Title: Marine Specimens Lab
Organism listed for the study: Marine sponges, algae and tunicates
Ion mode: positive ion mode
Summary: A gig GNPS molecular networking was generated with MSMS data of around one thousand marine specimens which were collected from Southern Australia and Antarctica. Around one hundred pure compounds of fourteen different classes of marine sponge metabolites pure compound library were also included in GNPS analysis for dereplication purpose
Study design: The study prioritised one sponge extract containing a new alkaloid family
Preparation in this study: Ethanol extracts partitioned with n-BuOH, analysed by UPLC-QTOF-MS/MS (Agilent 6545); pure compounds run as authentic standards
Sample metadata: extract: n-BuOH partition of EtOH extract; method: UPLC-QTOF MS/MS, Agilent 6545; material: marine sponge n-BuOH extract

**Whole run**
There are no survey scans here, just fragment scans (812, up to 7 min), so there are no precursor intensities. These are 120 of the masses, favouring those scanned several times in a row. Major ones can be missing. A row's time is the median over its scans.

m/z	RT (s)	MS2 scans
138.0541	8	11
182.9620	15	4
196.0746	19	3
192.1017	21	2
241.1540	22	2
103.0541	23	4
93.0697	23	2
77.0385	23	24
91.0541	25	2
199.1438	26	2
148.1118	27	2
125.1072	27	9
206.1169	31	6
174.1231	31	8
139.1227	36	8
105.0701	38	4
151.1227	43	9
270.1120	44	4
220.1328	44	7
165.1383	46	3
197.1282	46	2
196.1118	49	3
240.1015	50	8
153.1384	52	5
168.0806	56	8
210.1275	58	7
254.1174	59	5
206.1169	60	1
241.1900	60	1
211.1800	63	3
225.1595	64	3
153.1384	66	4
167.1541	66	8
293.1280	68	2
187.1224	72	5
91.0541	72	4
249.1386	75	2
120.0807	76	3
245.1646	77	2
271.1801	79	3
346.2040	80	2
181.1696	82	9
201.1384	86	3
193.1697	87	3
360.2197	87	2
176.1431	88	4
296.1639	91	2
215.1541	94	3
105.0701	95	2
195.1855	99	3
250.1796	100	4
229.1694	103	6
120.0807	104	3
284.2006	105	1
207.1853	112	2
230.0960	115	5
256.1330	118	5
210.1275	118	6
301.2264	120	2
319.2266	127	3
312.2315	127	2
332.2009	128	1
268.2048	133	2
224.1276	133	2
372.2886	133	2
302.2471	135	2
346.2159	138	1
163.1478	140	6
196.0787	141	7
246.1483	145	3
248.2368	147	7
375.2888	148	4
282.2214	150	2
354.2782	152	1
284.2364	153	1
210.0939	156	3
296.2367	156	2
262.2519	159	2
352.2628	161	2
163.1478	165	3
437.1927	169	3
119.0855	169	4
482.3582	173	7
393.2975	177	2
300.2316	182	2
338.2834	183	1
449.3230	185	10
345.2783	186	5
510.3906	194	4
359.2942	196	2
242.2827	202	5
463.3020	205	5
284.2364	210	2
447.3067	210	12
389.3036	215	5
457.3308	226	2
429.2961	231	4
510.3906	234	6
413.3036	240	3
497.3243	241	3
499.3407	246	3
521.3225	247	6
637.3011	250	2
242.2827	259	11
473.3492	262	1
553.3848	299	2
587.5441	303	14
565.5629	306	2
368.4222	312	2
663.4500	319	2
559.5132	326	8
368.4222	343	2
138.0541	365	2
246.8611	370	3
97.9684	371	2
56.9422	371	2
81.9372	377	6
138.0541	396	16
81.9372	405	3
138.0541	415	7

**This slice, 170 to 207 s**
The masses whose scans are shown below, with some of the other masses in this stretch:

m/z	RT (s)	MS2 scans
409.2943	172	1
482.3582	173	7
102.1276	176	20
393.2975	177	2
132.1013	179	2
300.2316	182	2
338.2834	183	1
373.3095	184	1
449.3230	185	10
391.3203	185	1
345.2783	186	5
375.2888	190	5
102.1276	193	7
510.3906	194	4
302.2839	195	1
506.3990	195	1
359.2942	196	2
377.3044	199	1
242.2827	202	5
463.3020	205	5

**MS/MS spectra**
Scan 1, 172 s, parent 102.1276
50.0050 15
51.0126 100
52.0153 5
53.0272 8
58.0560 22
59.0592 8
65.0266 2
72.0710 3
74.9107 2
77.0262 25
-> Tentative composition C6H16N+. Much of the strong signal is not assigned to this ion.

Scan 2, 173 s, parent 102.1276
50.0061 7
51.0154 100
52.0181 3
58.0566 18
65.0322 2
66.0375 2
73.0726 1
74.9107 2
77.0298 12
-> Tentative composition C6H16N+. Much of the strong signal is not assigned to this ion.

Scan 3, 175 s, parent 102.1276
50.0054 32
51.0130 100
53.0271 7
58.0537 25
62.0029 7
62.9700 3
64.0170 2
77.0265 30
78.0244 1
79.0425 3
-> Tentative composition C6H16N+. Much of the strong signal is not assigned to this ion.

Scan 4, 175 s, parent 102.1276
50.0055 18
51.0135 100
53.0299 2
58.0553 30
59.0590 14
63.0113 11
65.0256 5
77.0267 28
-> Tentative composition C6H16N+. Much of the strong signal is not assigned to this ion.

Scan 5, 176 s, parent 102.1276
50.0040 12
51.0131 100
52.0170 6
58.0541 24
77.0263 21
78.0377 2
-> Tentative composition C6H16N+. Much of the strong signal is not assigned to this ion.

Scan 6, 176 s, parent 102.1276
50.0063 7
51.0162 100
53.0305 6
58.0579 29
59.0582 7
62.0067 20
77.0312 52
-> Tentative composition C6H16N+. Much of the strong signal is not assigned to this ion.

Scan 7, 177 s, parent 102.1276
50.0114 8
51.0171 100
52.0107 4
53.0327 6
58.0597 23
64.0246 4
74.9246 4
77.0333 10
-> Tentative composition C6H16N+. Much of the strong signal is not assigned to this ion.

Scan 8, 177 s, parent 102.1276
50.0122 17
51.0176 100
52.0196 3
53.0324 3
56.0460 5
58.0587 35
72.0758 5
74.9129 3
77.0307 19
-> Tentative composition C6H16N+. Much of the strong signal is not assigned to this ion.

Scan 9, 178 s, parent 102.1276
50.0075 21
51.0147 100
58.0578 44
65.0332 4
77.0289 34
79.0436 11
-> Tentative composition C6H16N+. Much of the strong signal is not assigned to this ion.

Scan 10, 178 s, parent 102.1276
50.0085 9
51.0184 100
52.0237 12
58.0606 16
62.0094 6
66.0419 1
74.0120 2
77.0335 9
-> Tentative composition C6H16N+. Much of the strong signal is not assigned to this ion.

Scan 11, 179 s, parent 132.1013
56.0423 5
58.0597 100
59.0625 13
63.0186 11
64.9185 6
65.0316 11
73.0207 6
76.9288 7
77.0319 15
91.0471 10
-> The ion is C6H14NO2+. This scan alone may not settle the call. Much of the strong signal is not assigned to this ion.

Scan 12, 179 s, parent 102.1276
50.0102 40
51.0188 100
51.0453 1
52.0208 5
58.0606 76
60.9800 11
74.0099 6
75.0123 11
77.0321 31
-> Tentative composition C6H16N+. Much of the strong signal is not assigned to this ion.

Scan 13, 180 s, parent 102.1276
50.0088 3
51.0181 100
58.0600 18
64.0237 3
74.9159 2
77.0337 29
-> Tentative composition C6H16N+. Much of the strong signal is not assigned to this ion.

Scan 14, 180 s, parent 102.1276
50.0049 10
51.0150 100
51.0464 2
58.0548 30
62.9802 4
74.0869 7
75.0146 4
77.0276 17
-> Tentative composition C6H16N+. Much of the strong signal is not assigned to this ion.

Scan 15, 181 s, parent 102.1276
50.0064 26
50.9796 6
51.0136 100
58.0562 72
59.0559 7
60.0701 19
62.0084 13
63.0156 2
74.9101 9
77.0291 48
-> Tentative composition C6H16N+. Much of the strong signal is not assigned to this ion.

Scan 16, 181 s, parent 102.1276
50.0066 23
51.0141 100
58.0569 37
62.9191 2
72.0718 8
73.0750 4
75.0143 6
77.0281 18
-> Tentative composition C6H16N+. Much of the strong signal is not assigned to this ion.

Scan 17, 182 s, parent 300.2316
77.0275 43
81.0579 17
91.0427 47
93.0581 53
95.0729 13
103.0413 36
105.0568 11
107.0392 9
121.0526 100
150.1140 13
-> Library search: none. Formula candidates: C20H30NO+ 0.73. The first would be C20H29NO as [M+H]+.

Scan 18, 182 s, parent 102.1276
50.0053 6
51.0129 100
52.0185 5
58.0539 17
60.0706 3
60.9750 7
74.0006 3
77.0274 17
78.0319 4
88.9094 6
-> Tentative composition C6H16N+. Much of the strong signal is not assigned to this ion.

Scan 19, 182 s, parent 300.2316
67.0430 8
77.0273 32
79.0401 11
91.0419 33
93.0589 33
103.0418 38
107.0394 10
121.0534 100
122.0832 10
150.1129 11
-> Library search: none. No confident formula.

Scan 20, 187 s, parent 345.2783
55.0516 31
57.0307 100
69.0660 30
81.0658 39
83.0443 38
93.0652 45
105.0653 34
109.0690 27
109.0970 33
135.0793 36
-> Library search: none. No confident formula.

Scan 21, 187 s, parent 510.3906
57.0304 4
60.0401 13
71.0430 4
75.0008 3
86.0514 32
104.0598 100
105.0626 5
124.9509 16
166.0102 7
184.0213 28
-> The ion is C26H57NO6P+. This scan alone may not settle the call.

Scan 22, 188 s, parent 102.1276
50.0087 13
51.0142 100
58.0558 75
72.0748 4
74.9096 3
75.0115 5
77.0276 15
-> Tentative composition C6H16N+. Much of the strong signal is not assigned to this ion.

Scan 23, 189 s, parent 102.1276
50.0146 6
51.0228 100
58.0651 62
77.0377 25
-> C6H16N+; most likely C6H15N as [M+H]+. No structure assigned.

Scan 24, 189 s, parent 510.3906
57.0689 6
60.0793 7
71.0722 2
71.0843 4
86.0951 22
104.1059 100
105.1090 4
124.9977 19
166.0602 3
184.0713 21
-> C26H56NO6P, seen as [M+H]+: LPC O-18:0. The spectrum gives chain length, not branching or attachment site.
Peak formulas, by exact mass: 104.1059 C5H14NO+; 86.0951 C5H12N+; 71.0843 C5H11+; 60.0793 C3H10N+; 57.0689 C4H9+

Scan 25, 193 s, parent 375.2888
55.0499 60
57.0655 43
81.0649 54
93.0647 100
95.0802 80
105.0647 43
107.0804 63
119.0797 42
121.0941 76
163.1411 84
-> Tentative composition C24H39O3+. Much of the strong signal is not assigned to this ion.

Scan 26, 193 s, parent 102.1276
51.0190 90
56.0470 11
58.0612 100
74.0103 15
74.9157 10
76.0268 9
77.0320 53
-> Tentative composition C6H16N+. Much of the strong signal is not assigned to this ion.

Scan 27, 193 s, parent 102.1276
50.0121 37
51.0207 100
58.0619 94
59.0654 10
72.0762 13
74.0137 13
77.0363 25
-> The ion is C6H16N+. This scan alone may not settle the call. Much of the strong signal is not assigned to this ion.

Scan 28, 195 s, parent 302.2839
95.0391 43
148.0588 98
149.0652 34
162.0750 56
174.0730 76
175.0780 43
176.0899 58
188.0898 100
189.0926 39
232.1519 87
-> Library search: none. No confident formula.

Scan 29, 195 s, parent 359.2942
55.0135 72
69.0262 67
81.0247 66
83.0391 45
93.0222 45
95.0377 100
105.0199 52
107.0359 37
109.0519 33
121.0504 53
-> The ion is C24H39O2+. Another ion of the same compound would help confirm this. Much of the strong signal is not assigned to this ion.

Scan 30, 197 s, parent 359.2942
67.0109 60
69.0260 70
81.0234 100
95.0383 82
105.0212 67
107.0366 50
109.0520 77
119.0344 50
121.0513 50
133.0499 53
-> The ion is C24H39O2+. Another ion of the same compound would help confirm this. Much of the strong signal is not assigned to this ion.

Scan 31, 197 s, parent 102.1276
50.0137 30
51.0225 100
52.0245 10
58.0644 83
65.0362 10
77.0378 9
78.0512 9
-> C6H16N+; most likely C6H15N as [M+H]+. No structure assigned.

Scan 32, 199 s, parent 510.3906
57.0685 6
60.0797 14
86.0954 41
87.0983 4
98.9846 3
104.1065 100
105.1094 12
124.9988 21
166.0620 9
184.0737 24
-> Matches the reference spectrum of LPC O-18:0: C26H56NO6P, ion [M+H]+. Branching and the place of the chain on the backbone are not determined. (ether lysophosphatidylcholine).
Peak formulas, by exact mass: 124.9988 C2H6O4P+; 104.1065 C5H14NO+; 86.0954 C5H12N+; 60.0797 C3H10N+; 57.0685 C4H9+

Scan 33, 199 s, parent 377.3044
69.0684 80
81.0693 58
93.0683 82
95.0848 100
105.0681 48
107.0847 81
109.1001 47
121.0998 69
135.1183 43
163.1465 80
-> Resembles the [M+H-H2O]+ spectrum of enoxolone (CC1(C(=O)O)CCC2(C)CCC3(C)C(=CC(=O)C4C5(C)CCC(O)C(C)(C)C5CCC43C)C2C1, m/z 453.3363); the precursor differs by -C6H4. That gives C24H41O3+. The link is tentative.
Peak formulas, by exact mass: 163.1465 C12H19+; 121.0998 C9H13+; 109.1001 C8H13+; 107.0847 C8H11+; 95.0848 C7H11+; 93.0683 C7H9+; 81.0693 C6H9+; 69.0684 C5H9+

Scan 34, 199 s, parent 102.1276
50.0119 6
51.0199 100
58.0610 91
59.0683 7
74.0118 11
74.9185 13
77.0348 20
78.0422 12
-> The ion is C6H16N+. This scan alone may not settle the call. Much of the strong signal is not assigned to this ion.

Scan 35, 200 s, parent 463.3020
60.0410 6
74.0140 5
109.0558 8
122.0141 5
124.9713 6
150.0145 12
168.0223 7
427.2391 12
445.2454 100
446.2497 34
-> Tentative composition C27H43O6+. This scan alone may not settle the call. Much of the strong signal is not assigned to this ion.

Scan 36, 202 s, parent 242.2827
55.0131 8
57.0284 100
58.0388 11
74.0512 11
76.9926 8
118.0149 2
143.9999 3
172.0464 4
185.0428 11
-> Tentative composition C16H36N+. Much of the strong signal is not assigned to this ion.

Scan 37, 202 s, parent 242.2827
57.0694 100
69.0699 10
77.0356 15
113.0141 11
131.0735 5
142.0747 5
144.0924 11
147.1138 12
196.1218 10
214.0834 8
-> The ion is C16H36N+. Likely class: Organonitrogen compounds.
Peak formulas, by exact mass: 69.0699 C5H9+; 57.0694 C4H9+

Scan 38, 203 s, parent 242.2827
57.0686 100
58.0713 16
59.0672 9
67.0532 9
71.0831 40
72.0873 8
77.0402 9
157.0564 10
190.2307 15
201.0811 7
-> The ion is C16H36N+. Likely class: Organonitrogen compounds. This scan alone may not settle the call.
Peak formulas, by exact mass: 57.0686 C4H9+

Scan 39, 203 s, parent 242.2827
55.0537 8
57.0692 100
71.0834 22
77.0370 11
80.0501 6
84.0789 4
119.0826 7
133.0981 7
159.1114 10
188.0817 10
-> The ion is C16H36N+. This scan alone may not settle the call.
Peak formulas, by exact mass: 57.0692 C4H9+; 55.0537 C4H7+

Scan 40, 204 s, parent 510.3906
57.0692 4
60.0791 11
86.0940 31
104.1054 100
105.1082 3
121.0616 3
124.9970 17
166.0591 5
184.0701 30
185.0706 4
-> LPC O-18:0, C26H56NO6P, [M+H]+ (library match). Compound class: ether lysophosphatidylcholine.
Peak formulas, by exact mass: 104.1054 C5H14NO+; 57.0692 C4H9+

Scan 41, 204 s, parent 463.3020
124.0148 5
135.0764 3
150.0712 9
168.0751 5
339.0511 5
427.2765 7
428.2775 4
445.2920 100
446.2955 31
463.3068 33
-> C27H43O6+; most likely C27H42O6 as [M+H]+. No structure assigned. This scan alone may not settle the call.
Peak formulas, by exact mass: 463.3068 C27H43O6+ precursor; 445.2920 C27H41O5+
Chance of each structure for C27H42O6 [M+H]+: C=CC(=C)CCC1(C)C(C)CC(OC)C23C(=CC(OC(=O)C(C)CC)CC12)C(OC)OC3O (27%); none of these (73%)

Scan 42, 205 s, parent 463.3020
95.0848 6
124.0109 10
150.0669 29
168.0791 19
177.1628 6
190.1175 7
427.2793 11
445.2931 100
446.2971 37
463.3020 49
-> Tentative composition C27H43O6+. This scan alone may not settle the call.
Peak formulas, by exact mass: 463.3020 C27H43O6+ precursor; 445.2931 C27H41O5+; 177.1628 C13H21+; 95.0848 C7H11+
Chance of each structure for C27H42O6 [M+H]+: C=CC(=C)CCC1(C)C(C)CC(OC)C23C(=CC(OC(=O)C(C)CC)CC12)C(OC)OC3O (27%); none of these (73%)

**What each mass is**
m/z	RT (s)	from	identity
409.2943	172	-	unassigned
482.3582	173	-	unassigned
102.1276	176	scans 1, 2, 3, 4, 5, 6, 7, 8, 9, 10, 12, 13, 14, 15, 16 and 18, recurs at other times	tentatively C6H16N+ (the spectrum may be mixed) (perhaps background, or a peak's tail)
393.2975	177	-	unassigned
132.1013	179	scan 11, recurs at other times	probably C6H14NO2+ (the spectrum may be mixed) (perhaps background, or a peak's tail)
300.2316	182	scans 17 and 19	unassigned
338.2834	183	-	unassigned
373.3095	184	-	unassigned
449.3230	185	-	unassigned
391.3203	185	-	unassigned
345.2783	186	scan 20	unassigned
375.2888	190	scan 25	tentatively C24H39O3+ (the spectrum may be mixed)
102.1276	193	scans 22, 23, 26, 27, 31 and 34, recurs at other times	probably C6H15N [M+H]+ (perhaps background, or a peak's tail)
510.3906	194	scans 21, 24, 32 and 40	putatively LPC O-18:0, C26H56NO6P [M+H]+
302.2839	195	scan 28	unassigned
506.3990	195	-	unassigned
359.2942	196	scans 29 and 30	probably C24H39O2+ (the spectrum may be mixed)
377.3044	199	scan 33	C24H41O3+
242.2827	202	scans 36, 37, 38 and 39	tentatively C16H36N+ (the spectrum may be mixed)
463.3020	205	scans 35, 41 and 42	probably C27H42O6 [M+H]+